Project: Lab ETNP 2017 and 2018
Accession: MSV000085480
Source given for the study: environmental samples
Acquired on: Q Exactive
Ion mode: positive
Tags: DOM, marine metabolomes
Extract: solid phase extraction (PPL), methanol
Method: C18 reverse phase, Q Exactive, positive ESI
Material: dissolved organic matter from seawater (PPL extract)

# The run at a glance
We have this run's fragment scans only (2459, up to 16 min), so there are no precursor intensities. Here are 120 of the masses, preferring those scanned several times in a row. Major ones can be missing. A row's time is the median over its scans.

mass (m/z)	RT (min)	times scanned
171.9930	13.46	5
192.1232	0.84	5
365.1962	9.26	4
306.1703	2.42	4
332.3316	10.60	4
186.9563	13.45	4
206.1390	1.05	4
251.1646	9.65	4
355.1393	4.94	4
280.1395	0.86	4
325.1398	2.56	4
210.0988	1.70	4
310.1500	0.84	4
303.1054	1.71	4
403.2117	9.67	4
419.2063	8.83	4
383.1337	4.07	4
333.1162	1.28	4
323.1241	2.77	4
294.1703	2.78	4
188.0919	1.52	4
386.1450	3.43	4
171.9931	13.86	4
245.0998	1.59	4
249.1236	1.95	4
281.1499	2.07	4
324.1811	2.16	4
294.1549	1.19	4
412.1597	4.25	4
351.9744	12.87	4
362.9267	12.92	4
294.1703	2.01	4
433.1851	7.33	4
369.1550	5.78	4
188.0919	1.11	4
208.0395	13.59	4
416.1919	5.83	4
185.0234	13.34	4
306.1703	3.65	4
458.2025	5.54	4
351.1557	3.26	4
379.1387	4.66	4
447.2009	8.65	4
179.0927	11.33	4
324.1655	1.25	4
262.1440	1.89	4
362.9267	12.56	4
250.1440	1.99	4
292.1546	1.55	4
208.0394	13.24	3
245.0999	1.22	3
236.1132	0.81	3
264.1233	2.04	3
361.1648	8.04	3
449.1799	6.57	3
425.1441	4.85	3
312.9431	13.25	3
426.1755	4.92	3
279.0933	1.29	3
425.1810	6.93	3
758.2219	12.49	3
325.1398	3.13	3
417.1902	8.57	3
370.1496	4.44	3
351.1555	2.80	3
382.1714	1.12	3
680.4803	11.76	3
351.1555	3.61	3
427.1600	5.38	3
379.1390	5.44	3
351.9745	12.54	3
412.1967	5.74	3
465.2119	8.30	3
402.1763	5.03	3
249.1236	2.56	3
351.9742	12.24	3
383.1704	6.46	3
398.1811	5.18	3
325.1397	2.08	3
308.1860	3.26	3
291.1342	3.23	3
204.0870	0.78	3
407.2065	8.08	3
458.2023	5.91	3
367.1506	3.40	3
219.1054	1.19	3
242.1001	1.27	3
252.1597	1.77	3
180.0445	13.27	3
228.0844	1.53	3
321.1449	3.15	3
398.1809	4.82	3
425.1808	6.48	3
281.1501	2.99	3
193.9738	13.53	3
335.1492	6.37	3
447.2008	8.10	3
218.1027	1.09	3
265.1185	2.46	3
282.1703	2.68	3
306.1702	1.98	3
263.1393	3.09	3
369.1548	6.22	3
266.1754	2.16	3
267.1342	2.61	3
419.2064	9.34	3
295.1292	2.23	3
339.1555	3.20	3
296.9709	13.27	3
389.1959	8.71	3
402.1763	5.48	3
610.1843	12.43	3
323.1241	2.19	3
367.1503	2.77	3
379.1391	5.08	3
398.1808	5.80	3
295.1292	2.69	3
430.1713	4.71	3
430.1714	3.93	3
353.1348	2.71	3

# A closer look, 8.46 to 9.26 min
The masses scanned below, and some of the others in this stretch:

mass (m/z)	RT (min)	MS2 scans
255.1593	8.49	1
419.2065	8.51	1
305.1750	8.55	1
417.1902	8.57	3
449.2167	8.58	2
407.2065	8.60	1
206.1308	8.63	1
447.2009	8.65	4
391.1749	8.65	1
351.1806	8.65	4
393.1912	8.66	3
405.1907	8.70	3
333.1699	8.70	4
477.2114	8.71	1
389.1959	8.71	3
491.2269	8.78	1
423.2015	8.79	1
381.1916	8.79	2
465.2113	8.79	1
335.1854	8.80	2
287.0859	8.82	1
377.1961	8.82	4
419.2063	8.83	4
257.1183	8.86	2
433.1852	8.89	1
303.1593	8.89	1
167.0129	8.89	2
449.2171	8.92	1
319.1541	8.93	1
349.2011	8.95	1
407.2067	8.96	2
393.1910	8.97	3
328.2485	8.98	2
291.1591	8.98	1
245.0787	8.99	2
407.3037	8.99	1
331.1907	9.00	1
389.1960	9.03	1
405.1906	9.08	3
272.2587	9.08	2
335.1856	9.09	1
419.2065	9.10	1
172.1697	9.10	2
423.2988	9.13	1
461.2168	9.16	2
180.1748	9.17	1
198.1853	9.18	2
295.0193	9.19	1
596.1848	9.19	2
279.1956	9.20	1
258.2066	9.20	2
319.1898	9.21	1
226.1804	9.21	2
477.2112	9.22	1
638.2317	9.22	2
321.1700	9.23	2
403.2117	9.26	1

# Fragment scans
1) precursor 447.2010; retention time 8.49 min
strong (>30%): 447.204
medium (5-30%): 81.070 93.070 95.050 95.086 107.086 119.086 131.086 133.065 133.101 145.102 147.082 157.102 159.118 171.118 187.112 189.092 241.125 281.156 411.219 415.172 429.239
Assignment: Composition C24H31O8+; not identified further. This scan alone may not settle the call. Estimated probability 0.95.
Peak formulas, by exact mass: m/z 81.070 C6H9+ | m/z 93.070 C7H9+ | m/z 95.050 C6H7O+ | m/z 95.086 C7H11+ | m/z 107.086 C8H11+ | m/z 119.086 C9H11+ | m/z 131.086 C10H11+ | m/z 133.065 C9H9O+ | m/z 133.101 C10H13+ | m/z 145.102 C11H13+ | m/z 147.082 C10H11O+ | m/z 157.102 C12H13+ | m/z 159.118 C12H15+ | m/z 171.118 C13H15+ | m/z 187.112 C13H15O+ | m/z 189.092 C12H13O2+ | m/z 447.204 C24H31O8+ precursor

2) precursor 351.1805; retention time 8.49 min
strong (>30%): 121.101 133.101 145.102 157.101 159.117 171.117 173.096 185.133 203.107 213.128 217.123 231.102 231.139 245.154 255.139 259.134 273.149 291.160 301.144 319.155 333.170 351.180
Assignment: C19H27O6+; most likely C19H26O6 as [M+H]+. No structure assigned. Estimated probability 0.89.
Peak formulas, by exact mass: m/z 121.101 C9H13+ | m/z 133.101 C10H13+ | m/z 145.102 C11H13+ | m/z 157.101 C12H13+ | m/z 159.117 C12H15+ | m/z 171.117 C13H15+ | m/z 185.133 C14H17+ | m/z 203.107 C13H15O2+ | m/z 213.128 C15H17O+ | m/z 217.123 C14H17O2+ | m/z 231.102 C14H15O3+ | m/z 231.139 C15H19O2+ | m/z 245.154 C16H21O2+ | m/z 255.139 C17H19O2+ | m/z 259.134 C16H19O3+ (loss of C3H8O3) | m/z 273.149 C17H21O3+ (loss of C2H6O3) | m/z 291.160 C17H23O4+ (loss of C2H4O2) | m/z 301.144 C18H21O4+ | m/z 319.155 C18H23O5+ (loss of CH4O) | m/z 333.170 C19H25O5+ (loss of H2O) | m/z 351.180 C19H27O6+ precursor

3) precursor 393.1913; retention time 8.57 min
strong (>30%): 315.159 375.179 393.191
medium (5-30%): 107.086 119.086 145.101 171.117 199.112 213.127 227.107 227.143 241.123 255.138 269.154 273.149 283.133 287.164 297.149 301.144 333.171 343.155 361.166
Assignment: C21H29O7+; most likely C21H28O7 as [M+H]+. No structure assigned. Estimated probability 0.87.
Peak formulas, by exact mass: m/z 107.086 C8H11+ | m/z 119.086 C9H11+ | m/z 145.101 C11H13+ | m/z 171.117 C13H15+ | m/z 199.112 C14H15O+ | m/z 213.127 C15H17O+ | m/z 227.107 C15H15O2+ | m/z 227.143 C16H19O+ | m/z 241.123 C16H17O2+ | m/z 255.138 C17H19O2+ | m/z 269.154 C18H21O2+ | m/z 273.149 C17H21O3+ | m/z 283.133 C18H19O3+ | m/z 287.164 C18H23O3+ | m/z 297.149 C19H21O3+ | m/z 301.144 C18H21O4+ (loss of C3H8O3) | m/z 315.159 C19H23O4+ (loss of C2H6O3) | m/z 333.171 C19H25O5+ (loss of C2H4O2) | m/z 343.155 C20H23O5+ | m/z 361.166 C20H25O6+ (loss of CH4O) | m/z 393.191 C21H29O7+ precursor

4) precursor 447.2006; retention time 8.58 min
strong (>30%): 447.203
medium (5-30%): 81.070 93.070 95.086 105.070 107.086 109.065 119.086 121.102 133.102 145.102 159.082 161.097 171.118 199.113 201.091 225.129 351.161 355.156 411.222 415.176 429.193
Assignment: Composition C24H31O8+; not identified further. This scan alone may not settle the call. Estimated probability 0.94.
Peak formulas, by exact mass: m/z 81.070 C6H9+ | m/z 93.070 C7H9+ | m/z 95.086 C7H11+ | m/z 105.070 C8H9+ | m/z 107.086 C8H11+ | m/z 109.065 C7H9O+ | m/z 119.086 C9H11+ | m/z 121.102 C9H13+ | m/z 133.102 C10H13+ | m/z 145.102 C11H13+ | m/z 159.082 C11H11O+ | m/z 161.097 C11H13O+ | m/z 199.113 C14H15O+ | m/z 201.091 C13H13O2+ | m/z 351.161 C22H23O4+ | m/z 415.176 C23H27O7+ (loss of CH4O) | m/z 447.203 C24H31O8+ precursor

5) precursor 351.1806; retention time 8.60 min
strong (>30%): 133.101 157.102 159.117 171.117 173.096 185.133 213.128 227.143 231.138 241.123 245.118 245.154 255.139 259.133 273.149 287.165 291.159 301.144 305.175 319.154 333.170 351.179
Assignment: C19H27O6+; most likely C19H26O6 as [M+H]+. No structure assigned. Estimated probability 0.86.
Peak formulas, by exact mass: m/z 133.101 C10H13+ | m/z 157.102 C12H13+ | m/z 159.117 C12H15+ | m/z 171.117 C13H15+ | m/z 185.133 C14H17+ | m/z 213.128 C15H17O+ | m/z 227.143 C16H19O+ | m/z 231.138 C15H19O2+ | m/z 241.123 C16H17O2+ | m/z 245.118 C15H17O3+ | m/z 245.154 C16H21O2+ | m/z 255.139 C17H19O2+ | m/z 259.133 C16H19O3+ (loss of C3H8O3) | m/z 273.149 C17H21O3+ (loss of C2H6O3) | m/z 287.165 C18H23O3+ (loss of CH2O2 + H2O) | m/z 291.159 C17H23O4+ (loss of C2H4O2) | m/z 301.144 C18H21O4+ | m/z 305.175 C18H25O4+ (loss of CH2O2) | m/z 319.154 C18H23O5+ (loss of CH4O) | m/z 333.170 C19H25O5+ (loss of H2O) | m/z 351.179 C19H27O6+ precursor

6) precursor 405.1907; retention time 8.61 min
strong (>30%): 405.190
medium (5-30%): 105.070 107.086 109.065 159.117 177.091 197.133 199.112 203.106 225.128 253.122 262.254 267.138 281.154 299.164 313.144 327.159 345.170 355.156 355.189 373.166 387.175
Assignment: Composition C22H29O7+; not identified further. Estimated probability 1.00.
Peak formulas, by exact mass: m/z 105.070 C8H9+ | m/z 107.086 C8H11+ | m/z 109.065 C7H9O+ | m/z 159.117 C12H15+ | m/z 177.091 C11H13O2+ | m/z 197.133 C15H17+ | m/z 199.112 C14H15O+ | m/z 203.106 C13H15O2+ | m/z 225.128 C16H17O+ | m/z 253.122 C17H17O2+ | m/z 267.138 C18H19O2+ | m/z 281.154 C19H21O2+ | m/z 299.164 C19H23O3+ | m/z 313.144 C19H21O4+ (loss of C3H8O3) | m/z 327.159 C20H23O4+ (loss of C2H6O3) | m/z 345.170 C20H25O5+ (loss of C2H4O2) | m/z 373.166 C21H25O6+ (loss of CH4O) | m/z 405.190 C22H29O7+ precursor

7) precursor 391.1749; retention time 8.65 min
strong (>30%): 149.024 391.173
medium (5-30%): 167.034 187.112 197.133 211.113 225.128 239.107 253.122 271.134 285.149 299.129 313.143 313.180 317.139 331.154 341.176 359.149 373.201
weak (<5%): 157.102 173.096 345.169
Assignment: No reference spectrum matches. Ranked ion formulas (unconfirmed): C21H27O7+, score 0.86. Top candidate: [M+H]+ of C21H26O7. Assuming C21H27O7+: peaks explained: 359.149 C20H23O6+, 331.154 C19H23O5+, 317.139 C18H21O5+, 313.180 C20H25O3+, 313.143 C19H21O4+, 299.129 C18H19O4+, 285.149 C18H21O3+, 271.134 C17H19O3+, 253.122 C17H17O2+, 239.107 C16H15O2+, 225.128 C16H17O+, 211.113 C15H15O+, 197.133 C15H17+, 187.112 C13H15O+, 167.034 C8H7O4+, 157.102 C12H13+, 149.024 C8H5O3+. Mass differences fit CH4O to 359.149.

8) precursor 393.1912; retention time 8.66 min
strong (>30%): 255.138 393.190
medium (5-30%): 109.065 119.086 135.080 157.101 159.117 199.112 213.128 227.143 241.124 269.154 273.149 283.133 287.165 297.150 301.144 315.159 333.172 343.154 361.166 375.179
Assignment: C21H29O7+; most likely C21H28O7 as [M+H]+. No structure assigned. Estimated probability 0.88.
Peak formulas, by exact mass: m/z 109.065 C7H9O+ | m/z 119.086 C9H11+ | m/z 135.080 C9H11O+ | m/z 157.101 C12H13+ | m/z 159.117 C12H15+ | m/z 199.112 C14H15O+ | m/z 213.128 C15H17O+ | m/z 227.143 C16H19O+ | m/z 255.138 C17H19O2+ | m/z 269.154 C18H21O2+ | m/z 273.149 C17H21O3+ | m/z 283.133 C18H19O3+ | m/z 287.165 C18H23O3+ | m/z 297.150 C19H21O3+ | m/z 301.144 C18H21O4+ (loss of C3H8O3) | m/z 315.159 C19H23O4+ (loss of C2H6O3) | m/z 343.154 C20H23O5+ | m/z 361.166 C20H25O6+ (loss of CH4O) | m/z 393.190 C21H29O7+ precursor

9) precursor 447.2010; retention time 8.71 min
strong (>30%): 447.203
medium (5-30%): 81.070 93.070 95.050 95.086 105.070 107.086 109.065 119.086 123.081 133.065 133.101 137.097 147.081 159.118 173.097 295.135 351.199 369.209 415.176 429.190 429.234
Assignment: Best ion formula, uncertain: C24H31O8+. Estimated probability 0.64.
Peak formulas, by exact mass: m/z 81.070 C6H9+ | m/z 93.070 C7H9+ | m/z 95.050 C6H7O+ | m/z 95.086 C7H11+ | m/z 105.070 C8H9+ | m/z 107.086 C8H11+ | m/z 109.065 C7H9O+ | m/z 119.086 C9H11+ | m/z 123.081 C8H11O+ | m/z 133.065 C9H9O+ | m/z 133.101 C10H13+ | m/z 137.097 C9H13O+ | m/z 147.081 C10H11O+ | m/z 159.118 C12H15+ | m/z 415.176 C23H27O7+ (loss of CH4O) | m/z 429.190 C24H29O7+ (loss of H2O) | m/z 447.203 C24H31O8+ precursor

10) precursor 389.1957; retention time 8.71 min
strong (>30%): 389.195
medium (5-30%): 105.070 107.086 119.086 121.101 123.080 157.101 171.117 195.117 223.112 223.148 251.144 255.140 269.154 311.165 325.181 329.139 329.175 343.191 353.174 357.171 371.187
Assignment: Composition C22H29O6+; not identified further. Estimated probability 1.00.
Peak formulas, by exact mass: m/z 105.070 C8H9+ | m/z 107.086 C8H11+ | m/z 119.086 C9H11+ | m/z 121.101 C9H13+ | m/z 123.080 C8H11O+ | m/z 157.101 C12H13+ | m/z 171.117 C13H15+ | m/z 195.117 C15H15+ | m/z 223.112 C16H15O+ | m/z 223.148 C17H19+ | m/z 251.144 C18H19O+ | m/z 269.154 C18H21O2+ | m/z 311.165 C20H23O3+ (loss of C2H6O3) | m/z 325.181 C21H25O3+ (loss of CH2O2 + H2O) | m/z 329.139 C19H21O5+ (loss of C3H8O) | m/z 329.175 C20H25O4+ (loss of C2H4O2) | m/z 343.191 C21H27O4+ (loss of CH2O2) | m/z 353.174 C22H25O4+ (loss of 2 H2O) | m/z 357.171 C21H25O5+ (loss of CH4O) | m/z 389.195 C22H29O6+ precursor

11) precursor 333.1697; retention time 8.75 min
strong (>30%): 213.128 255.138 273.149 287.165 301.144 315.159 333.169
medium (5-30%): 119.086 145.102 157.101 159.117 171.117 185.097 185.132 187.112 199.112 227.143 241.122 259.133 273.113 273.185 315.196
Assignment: Composition C19H25O5+; not identified further. Estimated probability 1.00.
Peak formulas, by exact mass: m/z 119.086 C9H11+ | m/z 145.102 C11H13+ | m/z 157.101 C12H13+ | m/z 159.117 C12H15+ | m/z 171.117 C13H15+ | m/z 185.097 C13H13O+ | m/z 185.132 C14H17+ | m/z 187.112 C13H15O+ | m/z 199.112 C14H15O+ | m/z 213.128 C15H17O+ | m/z 227.143 C16H19O+ | m/z 241.122 C16H17O2+ (loss of C3H8O3) | m/z 255.138 C17H19O2+ (loss of C2H6O3) | m/z 259.133 C16H19O3+ (loss of C3H6O2) | m/z 273.113 C16H17O4+ (loss of C3H8O) | m/z 273.149 C17H21O3+ (loss of C2H4O2) | m/z 287.165 C18H23O3+ (loss of CH2O2) | m/z 301.144 C18H21O4+ (loss of CH4O) | m/z 315.159 C19H23O4+ (loss of H2O) | m/z 333.169 C19H25O5+ precursor

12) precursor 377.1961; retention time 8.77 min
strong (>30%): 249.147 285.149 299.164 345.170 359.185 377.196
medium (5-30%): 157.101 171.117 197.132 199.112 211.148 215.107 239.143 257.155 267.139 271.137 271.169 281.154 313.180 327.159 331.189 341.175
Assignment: C21H29O6+; most likely C21H28O6 as [M+H]+. No structure assigned. Estimated probability 0.83.
Candidates for C21H28O6 [M+H]+, with the chance of each: picrasin B, COC1=C(C)C2CC(=O)OC3CC4C(C)CC(O)C(=O)C4(C)C(C1=O)C32C, p=0.11 | 12alpha-Hydroxy-13,18-dehydroparain, C=C1C(O)C(O)C2C3(C)C(=O)C(OC)=CC(C)C3CC3OC(=O)CC1C32C, p=0.08 | none of these, p=0.81
Peak formulas, by exact mass: m/z 157.101 C12H13+ | m/z 171.117 C13H15+ | m/z 197.132 C15H17+ | m/z 199.112 C14H15O+ | m/z 211.148 C16H19+ | m/z 215.107 C14H15O2+ | m/z 239.143 C17H19O+ | m/z 257.155 C17H21O2+ | m/z 267.139 C18H19O2+ | m/z 281.154 C19H21O2+ | m/z 285.149 C18H21O3+ (loss of C3H8O3) | m/z 299.164 C19H23O3+ (loss of C2H6O3) | m/z 313.180 C20H25O3+ (loss of CH2O2 + H2O) | m/z 327.159 C20H23O4+ | m/z 341.175 C21H25O4+ (loss of 2 H2O) | m/z 345.170 C20H25O5+ (loss of CH4O) | m/z 359.185 C21H27O5+ (loss of H2O) | m/z 377.196 C21H29O6+ precursor

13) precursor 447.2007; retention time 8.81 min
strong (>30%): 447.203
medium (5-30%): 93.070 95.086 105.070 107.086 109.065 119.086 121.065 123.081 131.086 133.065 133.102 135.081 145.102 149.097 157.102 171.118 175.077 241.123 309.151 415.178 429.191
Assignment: Composition C24H31O8+; not identified further. This scan alone may not settle the call. Estimated probability 0.93.
Peak formulas, by exact mass: m/z 93.070 C7H9+ | m/z 95.086 C7H11+ | m/z 105.070 C8H9+ | m/z 107.086 C8H11+ | m/z 109.065 C7H9O+ | m/z 119.086 C9H11+ | m/z 121.065 C8H9O+ | m/z 123.081 C8H11O+ | m/z 131.086 C10H11+ | m/z 133.065 C9H9O+ | m/z 133.102 C10H13+ | m/z 135.081 C9H11O+ | m/z 145.102 C11H13+ | m/z 149.097 C10H13O+ | m/z 157.102 C12H13+ | m/z 241.123 C16H17O2+ | m/z 429.191 C24H29O7+ (loss of H2O) | m/z 447.203 C24H31O8+ precursor

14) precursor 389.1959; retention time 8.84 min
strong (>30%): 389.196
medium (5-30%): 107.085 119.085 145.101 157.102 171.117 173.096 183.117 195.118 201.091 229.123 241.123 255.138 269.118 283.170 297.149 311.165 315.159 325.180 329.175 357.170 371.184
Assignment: Composition C22H29O6+; not identified further. Estimated probability 1.00.
Peak formulas, by exact mass: m/z 107.085 C8H11+ | m/z 119.085 C9H11+ | m/z 145.101 C11H13+ | m/z 157.102 C12H13+ | m/z 171.117 C13H15+ | m/z 183.117 C14H15+ | m/z 195.118 C15H15+ | m/z 201.091 C13H13O2+ | m/z 229.123 C15H17O2+ | m/z 241.123 C16H17O2+ | m/z 255.138 C17H19O2+ | m/z 269.118 C17H17O3+ | m/z 283.170 C19H23O2+ | m/z 297.149 C19H21O3+ (loss of C3H8O3) | m/z 311.165 C20H23O3+ (loss of C2H6O3) | m/z 315.159 C19H23O4+ (loss of C3H6O2) | m/z 325.180 C21H25O3+ (loss of CH2O2 + H2O) | m/z 329.175 C20H25O4+ (loss of C2H4O2) | m/z 357.170 C21H25O5+ (loss of CH4O) | m/z 389.196 C22H29O6+ precursor

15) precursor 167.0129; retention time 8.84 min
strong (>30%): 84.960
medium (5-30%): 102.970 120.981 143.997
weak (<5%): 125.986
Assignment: Likely inorganic or metal-containing ion. Estimated probability 0.80.

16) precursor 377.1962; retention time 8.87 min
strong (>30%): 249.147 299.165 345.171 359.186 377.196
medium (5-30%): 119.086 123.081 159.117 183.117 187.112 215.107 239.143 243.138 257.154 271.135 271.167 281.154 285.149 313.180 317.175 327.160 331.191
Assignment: C21H29O6+; most likely C21H28O6 as [M+H]+. No structure assigned. Estimated probability 0.91. Class: Prenol lipids.
Candidates for C21H28O6 [M+H]+, with the chance of each: picrasin B, COC1=C(C)C2CC(=O)OC3CC4C(C)CC(O)C(=O)C4(C)C(C1=O)C32C, p=0.11 | 12alpha-Hydroxy-13,18-dehydroparain, C=C1C(O)C(O)C2C3(C)C(=O)C(OC)=CC(C)C3CC3OC(=O)CC1C32C, p=0.10 | none of these, p=0.79
Peak formulas, by exact mass: m/z 119.086 C9H11+ | m/z 123.081 C8H11O+ | m/z 159.117 C12H15+ | m/z 183.117 C14H15+ | m/z 187.112 C13H15O+ | m/z 215.107 C14H15O2+ | m/z 239.143 C17H19O+ | m/z 243.138 C16H19O2+ | m/z 257.154 C17H21O2+ | m/z 281.154 C19H21O2+ | m/z 285.149 C18H21O3+ (loss of C3H8O3) | m/z 299.165 C19H23O3+ (loss of C2H6O3) | m/z 313.180 C20H25O3+ (loss of CH2O2 + H2O) | m/z 317.175 C19H25O4+ (loss of C2H4O2) | m/z 327.160 C20H23O4+ | m/z 331.191 C20H27O4+ (loss of CH2O2) | m/z 345.171 C20H25O5+ (loss of CH4O) | m/z 359.186 C21H27O5+ (loss of H2O) | m/z 377.196 C21H29O6+ precursor

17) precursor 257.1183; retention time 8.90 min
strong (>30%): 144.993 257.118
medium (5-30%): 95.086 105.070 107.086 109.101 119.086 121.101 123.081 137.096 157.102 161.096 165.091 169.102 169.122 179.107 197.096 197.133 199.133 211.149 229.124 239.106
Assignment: Best ion formula, uncertain: C11H22NaO3S+. Estimated probability 0.67.
Peak formulas, by exact mass: m/z 95.086 C7H11+ | m/z 105.070 C8H9+ | m/z 107.086 C8H11+ | m/z 109.101 C8H13+ | m/z 119.086 C9H11+ | m/z 121.101 C9H13+ | m/z 123.081 C8H11O+ | m/z 137.096 C9H13O+ | m/z 144.993 C3H6NaO3S+ | m/z 169.102 C8H18NaS+ (loss of C3H4O3) | m/z 169.122 C10H17O2+ | m/z 197.096 C9H18NaOS+ (loss of C2H4O2) | m/z 199.133 C11H19O3+ | m/z 229.124 C10H22NaO2S+ (loss of CO) | m/z 257.118 C11H22NaO3S+ precursor

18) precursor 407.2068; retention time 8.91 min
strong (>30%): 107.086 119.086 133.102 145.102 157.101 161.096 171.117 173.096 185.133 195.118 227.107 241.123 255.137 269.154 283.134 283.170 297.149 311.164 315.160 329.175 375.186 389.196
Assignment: C22H31O7+; most likely C22H30O7 as [M+H]+. No structure assigned. Estimated probability 0.88.
Peak formulas, by exact mass: m/z 107.086 C8H11+ | m/z 119.086 C9H11+ | m/z 133.102 C10H13+ | m/z 145.102 C11H13+ | m/z 157.101 C12H13+ | m/z 161.096 C11H13O+ | m/z 171.117 C13H15+ | m/z 185.133 C14H17+ | m/z 195.118 C15H15+ | m/z 227.107 C15H15O2+ | m/z 241.123 C16H17O2+ | m/z 269.154 C18H21O2+ | m/z 283.170 C19H23O2+ | m/z 297.149 C19H21O3+ | m/z 311.164 C20H23O3+ | m/z 315.160 C19H23O4+ (loss of C3H8O3) | m/z 329.175 C20H25O4+ (loss of C2H6O3) | m/z 389.196 C22H29O6+ (loss of H2O)

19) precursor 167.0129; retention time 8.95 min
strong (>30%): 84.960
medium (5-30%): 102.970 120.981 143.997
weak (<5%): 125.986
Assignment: Likely inorganic or metal-containing ion. Estimated probability 0.80.

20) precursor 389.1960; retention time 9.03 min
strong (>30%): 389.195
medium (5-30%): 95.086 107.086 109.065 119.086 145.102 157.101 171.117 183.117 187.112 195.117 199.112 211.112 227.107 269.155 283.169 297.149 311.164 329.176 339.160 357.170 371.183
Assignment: Appears at about the same time as scan 18, and the two masses fit one molecule, C22H30O7, as [M+H]+ there and [M+H-H2O]+ here. So this ion is probably C22H29O6+.
Peak formulas, by exact mass: m/z 95.086 C7H11+ | m/z 107.086 C8H11+ | m/z 109.065 C7H9O+ | m/z 119.086 C9H11+ | m/z 145.102 C11H13+ | m/z 157.101 C12H13+ | m/z 171.117 C13H15+ | m/z 183.117 C14H15+ | m/z 187.112 C13H15O+ | m/z 195.117 C15H15+ | m/z 199.112 C14H15O+ | m/z 211.112 C15H15O+ | m/z 227.107 C15H15O2+ | m/z 269.155 C18H21O2+ | m/z 283.169 C19H23O2+ | m/z 297.149 C19H21O3+ (loss of C3H8O3) | m/z 311.164 C20H23O3+ (loss of C2H6O3) | m/z 329.176 C20H25O4+ (loss of C2H4O2) | m/z 339.160 C21H23O4+ | m/z 357.170 C21H25O5+ (loss of CH4O) | m/z 389.195 C22H29O6+ precursor

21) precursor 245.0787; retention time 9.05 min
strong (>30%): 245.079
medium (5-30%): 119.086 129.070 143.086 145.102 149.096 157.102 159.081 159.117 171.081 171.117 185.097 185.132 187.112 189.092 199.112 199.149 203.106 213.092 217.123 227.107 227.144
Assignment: Best ion formula, uncertain: C12H14NaO4+.

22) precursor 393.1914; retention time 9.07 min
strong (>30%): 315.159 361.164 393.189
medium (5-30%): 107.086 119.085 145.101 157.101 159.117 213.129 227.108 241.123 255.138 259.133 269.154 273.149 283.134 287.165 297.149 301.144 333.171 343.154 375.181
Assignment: C21H29O7+; most likely C21H28O7 as [M+H]+. No structure assigned. Estimated probability 0.88.
Peak formulas, by exact mass: m/z 107.086 C8H11+ | m/z 119.085 C9H11+ | m/z 145.101 C11H13+ | m/z 157.101 C12H13+ | m/z 159.117 C12H15+ | m/z 213.129 C15H17O+ | m/z 227.108 C15H15O2+ | m/z 241.123 C16H17O2+ | m/z 255.138 C17H19O2+ | m/z 259.133 C16H19O3+ | m/z 269.154 C18H21O2+ | m/z 273.149 C17H21O3+ | m/z 283.134 C18H19O3+ | m/z 287.165 C18H23O3+ | m/z 297.149 C19H21O3+ | m/z 301.144 C18H21O4+ (loss of C3H8O3) | m/z 315.159 C19H23O4+ (loss of C2H6O3) | m/z 333.171 C19H25O5+ (loss of C2H4O2) | m/z 343.154 C20H23O5+ | m/z 375.181 C21H27O6+ (loss of H2O) | m/z 393.189 C21H29O7+ precursor

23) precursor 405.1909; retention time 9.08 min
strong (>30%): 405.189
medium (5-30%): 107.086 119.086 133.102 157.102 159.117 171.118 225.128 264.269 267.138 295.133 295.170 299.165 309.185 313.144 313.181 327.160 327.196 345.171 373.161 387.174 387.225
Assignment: C22H29O7+; most likely C22H28O7 as [M+H]+. No structure assigned. Estimated probability 0.83.
Peak formulas, by exact mass: m/z 107.086 C8H11+ | m/z 119.086 C9H11+ | m/z 133.102 C10H13+ | m/z 157.102 C12H13+ | m/z 159.117 C12H15+ | m/z 171.118 C13H15+ | m/z 225.128 C16H17O+ | m/z 267.138 C18H19O2+ | m/z 295.133 C19H19O3+ | m/z 295.170 C20H23O2+ | m/z 299.165 C19H23O3+ | m/z 309.185 C21H25O2+ (loss of CH4O5) | m/z 313.144 C19H21O4+ (loss of C3H8O3) | m/z 313.181 C20H25O3+ (loss of C2H4O4) | m/z 327.160 C20H23O4+ (loss of C2H6O3) | m/z 327.196 C21H27O3+ (loss of CH2O4) | m/z 345.171 C20H25O5+ (loss of C2H4O2) | m/z 405.189 C22H29O7+ precursor

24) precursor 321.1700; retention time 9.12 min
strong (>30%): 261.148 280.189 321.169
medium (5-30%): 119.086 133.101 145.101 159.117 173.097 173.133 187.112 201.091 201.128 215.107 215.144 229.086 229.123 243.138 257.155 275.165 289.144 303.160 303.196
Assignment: C18H25O5+; most likely C18H24O5 as [M+H]+. No structure assigned. Estimated probability 0.84.
Peak formulas, by exact mass: m/z 119.086 C9H11+ | m/z 133.101 C10H13+ | m/z 145.101 C11H13+ | m/z 159.117 C12H15+ | m/z 173.133 C13H17+ | m/z 187.112 C13H15O+ | m/z 201.091 C13H13O2+ | m/z 201.128 C14H17O+ | m/z 215.107 C14H15O2+ | m/z 215.144 C15H19O+ | m/z 229.123 C15H17O2+ (loss of C3H8O3) | m/z 243.138 C16H19O2+ (loss of C2H6O3) | m/z 257.155 C17H21O2+ (loss of CH2O2 + H2O) | m/z 261.148 C16H21O3+ (loss of C2H4O2) | m/z 275.165 C17H23O3+ (loss of CH2O2) | m/z 289.144 C17H21O4+ (loss of CH4O) | m/z 303.160 C18H23O4+ (loss of H2O) | m/z 321.169 C18H25O5+ precursor

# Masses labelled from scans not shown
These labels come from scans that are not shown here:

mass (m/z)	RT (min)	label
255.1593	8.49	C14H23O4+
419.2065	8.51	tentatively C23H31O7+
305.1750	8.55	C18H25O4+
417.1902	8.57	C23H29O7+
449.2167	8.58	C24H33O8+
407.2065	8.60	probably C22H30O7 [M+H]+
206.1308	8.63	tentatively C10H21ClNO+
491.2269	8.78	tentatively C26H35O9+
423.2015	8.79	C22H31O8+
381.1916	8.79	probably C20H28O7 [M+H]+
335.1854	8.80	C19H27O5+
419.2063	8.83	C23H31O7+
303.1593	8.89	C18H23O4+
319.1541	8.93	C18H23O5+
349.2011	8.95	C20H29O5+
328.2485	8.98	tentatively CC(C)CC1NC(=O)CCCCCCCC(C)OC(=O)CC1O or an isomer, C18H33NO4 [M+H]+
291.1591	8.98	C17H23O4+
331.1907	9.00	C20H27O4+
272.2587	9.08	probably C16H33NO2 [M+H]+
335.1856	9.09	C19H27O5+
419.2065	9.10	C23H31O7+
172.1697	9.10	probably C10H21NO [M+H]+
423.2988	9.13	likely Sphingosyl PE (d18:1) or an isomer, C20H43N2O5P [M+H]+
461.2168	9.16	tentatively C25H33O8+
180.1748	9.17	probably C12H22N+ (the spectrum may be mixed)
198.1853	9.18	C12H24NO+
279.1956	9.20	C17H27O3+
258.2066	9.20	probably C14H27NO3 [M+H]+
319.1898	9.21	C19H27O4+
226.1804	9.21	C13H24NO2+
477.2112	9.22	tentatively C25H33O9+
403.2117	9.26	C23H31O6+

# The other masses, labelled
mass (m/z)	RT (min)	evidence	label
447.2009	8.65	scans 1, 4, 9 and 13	probably C24H31O8+
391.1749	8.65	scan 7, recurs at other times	unknown (perhaps background, or a peak's tail)
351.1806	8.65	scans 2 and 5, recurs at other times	probably C19H26O6 [M+H]+ (perhaps background, or a peak's tail)
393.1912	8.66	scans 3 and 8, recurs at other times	probably C21H28O7 [M+H]+ (perhaps background, or a peak's tail)
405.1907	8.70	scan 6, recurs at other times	C22H29O7+ (perhaps background, or a peak's tail)
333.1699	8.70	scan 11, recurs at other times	C19H25O5+ (perhaps background, or a peak's tail)
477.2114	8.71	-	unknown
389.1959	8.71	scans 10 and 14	C22H29O6+
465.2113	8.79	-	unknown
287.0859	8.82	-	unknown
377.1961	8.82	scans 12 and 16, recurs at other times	probably C21H28O6 [M+H]+ (perhaps background, or a peak's tail)
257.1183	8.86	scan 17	tentatively C11H22NaO3S+
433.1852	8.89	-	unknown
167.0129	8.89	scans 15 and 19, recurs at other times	probably an inorganic or metal-containing ion (perhaps background, or a peak's tail)
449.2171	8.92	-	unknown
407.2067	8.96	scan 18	probably C22H30O7 [M+H]+
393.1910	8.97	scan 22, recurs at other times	probably C21H28O7 [M+H]+ (perhaps background, or a peak's tail)
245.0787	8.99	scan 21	tentatively C12H14NaO4+
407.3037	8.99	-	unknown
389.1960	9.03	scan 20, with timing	probably [M+H-H2O]+ of the molecule that gives 407.2067 (C22H30O7)
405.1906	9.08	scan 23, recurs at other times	probably C22H28O7 [M+H]+ (perhaps background, or a peak's tail)
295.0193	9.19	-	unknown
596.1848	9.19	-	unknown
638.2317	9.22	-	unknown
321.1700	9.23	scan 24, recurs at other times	probably C18H24O5 [M+H]+ (perhaps background, or a peak's tail)

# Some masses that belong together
- At 8.96 min, 2 masses probably come from one molecule, C22H30O7: 407.2067 [M+H]+ and 389.1960 [M+H-H2O]+.